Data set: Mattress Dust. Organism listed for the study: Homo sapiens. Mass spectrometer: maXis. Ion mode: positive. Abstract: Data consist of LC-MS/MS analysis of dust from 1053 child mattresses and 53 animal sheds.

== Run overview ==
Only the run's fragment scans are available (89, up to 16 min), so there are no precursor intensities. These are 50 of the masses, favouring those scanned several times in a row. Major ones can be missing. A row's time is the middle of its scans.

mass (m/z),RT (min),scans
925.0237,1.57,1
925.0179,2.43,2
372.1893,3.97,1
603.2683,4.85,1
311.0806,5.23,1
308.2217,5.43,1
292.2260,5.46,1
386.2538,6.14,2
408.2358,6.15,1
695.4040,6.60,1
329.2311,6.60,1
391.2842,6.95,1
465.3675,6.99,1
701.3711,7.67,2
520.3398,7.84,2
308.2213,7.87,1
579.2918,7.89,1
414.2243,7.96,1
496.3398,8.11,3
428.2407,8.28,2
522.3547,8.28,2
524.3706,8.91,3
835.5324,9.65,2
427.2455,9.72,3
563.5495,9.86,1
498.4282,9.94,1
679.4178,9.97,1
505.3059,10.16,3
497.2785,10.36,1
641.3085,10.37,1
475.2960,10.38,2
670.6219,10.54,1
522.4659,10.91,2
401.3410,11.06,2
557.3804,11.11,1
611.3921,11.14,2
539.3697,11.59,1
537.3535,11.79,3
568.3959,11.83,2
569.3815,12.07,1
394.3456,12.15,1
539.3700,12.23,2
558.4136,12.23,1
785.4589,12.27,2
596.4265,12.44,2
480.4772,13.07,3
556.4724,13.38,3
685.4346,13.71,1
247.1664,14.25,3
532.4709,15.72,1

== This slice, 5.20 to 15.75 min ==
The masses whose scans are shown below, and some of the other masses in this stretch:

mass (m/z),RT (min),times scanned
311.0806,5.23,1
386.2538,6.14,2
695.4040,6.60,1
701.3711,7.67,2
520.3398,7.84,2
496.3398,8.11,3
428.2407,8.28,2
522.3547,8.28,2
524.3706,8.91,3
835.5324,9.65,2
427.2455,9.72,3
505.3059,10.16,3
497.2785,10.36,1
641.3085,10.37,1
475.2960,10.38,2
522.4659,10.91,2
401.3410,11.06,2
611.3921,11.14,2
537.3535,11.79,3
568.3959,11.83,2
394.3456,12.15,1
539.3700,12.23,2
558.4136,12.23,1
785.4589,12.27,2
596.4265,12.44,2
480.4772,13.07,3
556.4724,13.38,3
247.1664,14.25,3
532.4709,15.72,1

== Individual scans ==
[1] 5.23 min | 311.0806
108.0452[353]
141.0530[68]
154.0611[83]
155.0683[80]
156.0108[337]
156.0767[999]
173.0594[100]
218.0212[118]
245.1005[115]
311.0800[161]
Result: Likely Sulfadimethoxine, COc1cc(NS(=O)(=O)c2ccc(N)cc2)nc(OC)n1 (C12H14N4O4S, [M+H]+). Class: Benzene and substituted derivatives.
Annotated peaks: 311.0800 precursor; 245.1005 C12H13N4O2+; 156.0767 C6H10N3O2+ (piece *Nc1cc(OC)nc(OC)n1); 156.0108 C6H6NO2S+ (piece *S(=O)(=O)c1ccc(N)cc1); 154.0611 C6H8N3O2+ (piece *Nc1cc(OC)nc(OC)n1); 108.0452 C6H6NO+
Possible structures for C12H14N4O4S [M+H]+ (probability): Sulfadimethoxine, COc1cc(NS(=O)(=O)c2ccc(N)cc2)nc(OC)n1, p=79%; sulphamoprine, COc1cc(OC)nc(NS(=O)(=O)c2ccc(N)cc2)n1, p=9%; Sulfadoxine, COc1ncnc(NS(=O)(=O)c2ccc(N)cc2)c1OC, p=5%; not listed, p=7%

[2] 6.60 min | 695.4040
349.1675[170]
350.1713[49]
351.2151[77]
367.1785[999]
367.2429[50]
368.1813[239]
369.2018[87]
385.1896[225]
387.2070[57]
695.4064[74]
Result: No confident formula. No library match.

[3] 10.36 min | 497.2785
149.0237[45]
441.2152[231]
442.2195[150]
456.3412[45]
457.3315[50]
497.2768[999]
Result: Tentatively bis(2,4-ditert-butylphenyl) hydrogen phosphate, CC(C)(C)c1ccc(OP(=O)(O)Oc2ccc(C(C)(C)C)cc2C(C)(C)C)c(C(C)(C)C)c1 (C28H43O4P, [M+Na]+). Class: Organic phosphoric acids and derivatives. This ion alone may not settle the call.
Annotated peaks: 497.2768 precursor; 441.2152 C24H35NaO4P+

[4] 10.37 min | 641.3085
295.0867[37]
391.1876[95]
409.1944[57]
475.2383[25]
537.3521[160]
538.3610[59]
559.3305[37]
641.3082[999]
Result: Ranked ion formulas (unconfirmed): C34H50KO9+ 0.15. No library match.

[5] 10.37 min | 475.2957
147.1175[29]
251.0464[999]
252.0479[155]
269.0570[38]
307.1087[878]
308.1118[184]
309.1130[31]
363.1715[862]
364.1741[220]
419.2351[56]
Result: Appears at about the same time as scan 3, and the two masses fit one molecule, C28H43O4P, as [M+Na]+ there and [M+H]+ here. Tentatively bis(2,4-ditert-butylphenyl) hydrogen phosphate, CC(C)(C)c1ccc(OP(=O)(O)Oc2ccc(C(C)(C)C)cc2C(C)(C)C)c(C(C)(C)C)c1 (C28H43O4P, [M+H]+). Class: Organic phosphoric acids and derivatives.
Annotated peaks: 419.2351 C24H36O4P+; 363.1715 C20H28O4P+; 307.1087 C16H20O4P+
Possible structures for C28H43O4P [M+H]+ (probability): bis(2,4-ditert-butylphenyl) hydrogen phosphate, CC(C)(C)c1ccc(OP(=O)(O)Oc2ccc(C(C)(C)C)cc2C(C)(C)C)c(C(C)(C)C)c1, p=57%; not listed, p=43%

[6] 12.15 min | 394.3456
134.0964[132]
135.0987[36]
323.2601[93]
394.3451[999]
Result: Tentatively DODPA, CC(C)(C)CC(C)(C)c1ccc(Nc2ccc(C(C)(C)CC(C)(C)C)cc2)cc1 (C28H43N, [M+H]+). Class: Benzene and substituted derivatives.
Annotated peaks: 394.3451 precursor; 134.0964 C9H12N+
Possible structures for C28H43N [M+H]+ (probability): DODPA, CC(C)(C)CC(C)(C)c1ccc(Nc2ccc(C(C)(C)CC(C)(C)C)cc2)cc1, p=57%; CCCCCC(C)(C)c1ccc(Nc2ccc(C(C)(C)CCCCC)cc2)cc1, p=5%; CCC(C)(C)C(C)(C)c1ccc(Nc2ccc(C(C)(C)C(C)(C)CC)cc2)cc1, p=5%; not listed, p=33%

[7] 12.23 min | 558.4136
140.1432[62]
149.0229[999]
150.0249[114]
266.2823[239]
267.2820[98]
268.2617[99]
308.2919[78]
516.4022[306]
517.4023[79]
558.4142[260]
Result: Neutral losses: C2H2O to 516.4022. Small ions: 140.1432 C9H18N+. No confident formula. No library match.

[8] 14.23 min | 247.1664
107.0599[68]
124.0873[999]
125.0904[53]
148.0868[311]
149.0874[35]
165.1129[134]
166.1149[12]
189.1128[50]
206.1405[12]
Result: Tentative composition C12H19N6+.
Annotated peaks: 189.1128 C10H13N4+; 165.1129 C8H13N4+; 148.0868 C8H10N3+; 124.0873 C6H10N3+; 107.0599 C6H7N2+

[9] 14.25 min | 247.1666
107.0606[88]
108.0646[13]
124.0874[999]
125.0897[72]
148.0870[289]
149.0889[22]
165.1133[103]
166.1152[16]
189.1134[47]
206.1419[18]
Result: Tentative composition C12H19N6+.
Annotated peaks: 189.1134 C10H13N4+; 165.1133 C8H13N4+; 148.0870 C8H10N3+; 124.0874 C6H10N3+; 107.0606 C6H7N2+

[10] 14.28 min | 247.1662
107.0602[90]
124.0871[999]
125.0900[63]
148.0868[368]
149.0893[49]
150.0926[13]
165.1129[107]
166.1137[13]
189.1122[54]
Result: Tentative composition C12H19N6+.
Annotated peaks: 189.1122 C10H13N4+; 165.1129 C8H13N4+; 148.0868 C8H10N3+; 124.0871 C6H10N3+; 107.0602 C6H7N2+

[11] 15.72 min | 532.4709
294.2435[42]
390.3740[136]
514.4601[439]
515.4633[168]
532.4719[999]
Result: Tentative composition C34H62NO3+.
Annotated peaks: 532.4719 precursor; 514.4601 C34H60NO2+; 390.3740 C26H48NO+; 294.2435 C18H32NO2+

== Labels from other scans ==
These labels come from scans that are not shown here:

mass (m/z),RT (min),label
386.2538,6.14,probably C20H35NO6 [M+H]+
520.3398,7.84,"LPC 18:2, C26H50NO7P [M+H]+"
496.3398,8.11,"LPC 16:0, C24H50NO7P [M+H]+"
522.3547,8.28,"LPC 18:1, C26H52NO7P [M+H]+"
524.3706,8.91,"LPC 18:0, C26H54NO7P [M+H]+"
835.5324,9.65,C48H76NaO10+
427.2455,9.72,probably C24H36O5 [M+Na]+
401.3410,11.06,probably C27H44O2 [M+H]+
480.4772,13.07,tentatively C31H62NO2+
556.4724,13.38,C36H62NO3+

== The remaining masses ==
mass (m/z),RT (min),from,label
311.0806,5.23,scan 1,"likely Sulfadimethoxine, C12H14N4O4S [M+H]+, often an added standard"
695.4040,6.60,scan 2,unassigned
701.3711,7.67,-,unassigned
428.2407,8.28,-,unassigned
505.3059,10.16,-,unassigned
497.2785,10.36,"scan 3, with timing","probably [M+Na]+ of the molecule that gives 475.2960 (C28H43O4P), usually a lab contaminant"
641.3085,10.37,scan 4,unassigned
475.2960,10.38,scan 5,"tentatively bis(2,4-ditert-butylphenyl) hydrogen phosphate, C28H43O4P [M+H]+, usually a lab contaminant"
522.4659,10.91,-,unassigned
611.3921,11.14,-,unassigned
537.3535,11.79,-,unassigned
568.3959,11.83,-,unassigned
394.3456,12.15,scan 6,"tentatively DODPA, C28H43N [M+H]+, usually a lab contaminant"
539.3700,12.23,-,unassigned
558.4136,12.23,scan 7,unassigned
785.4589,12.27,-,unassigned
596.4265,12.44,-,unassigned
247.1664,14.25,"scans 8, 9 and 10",tentatively C12H19N6+
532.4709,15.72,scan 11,tentatively C34H62NO3+

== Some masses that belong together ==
- At 10.38 min, 2 masses probably come from one molecule, tentatively bis(2,4-ditert-butylphenyl) hydrogen phosphate (C28H43O4P), usually a lab contaminant: 475.2960 [M+H]+ and 497.2785 [M+Na]+.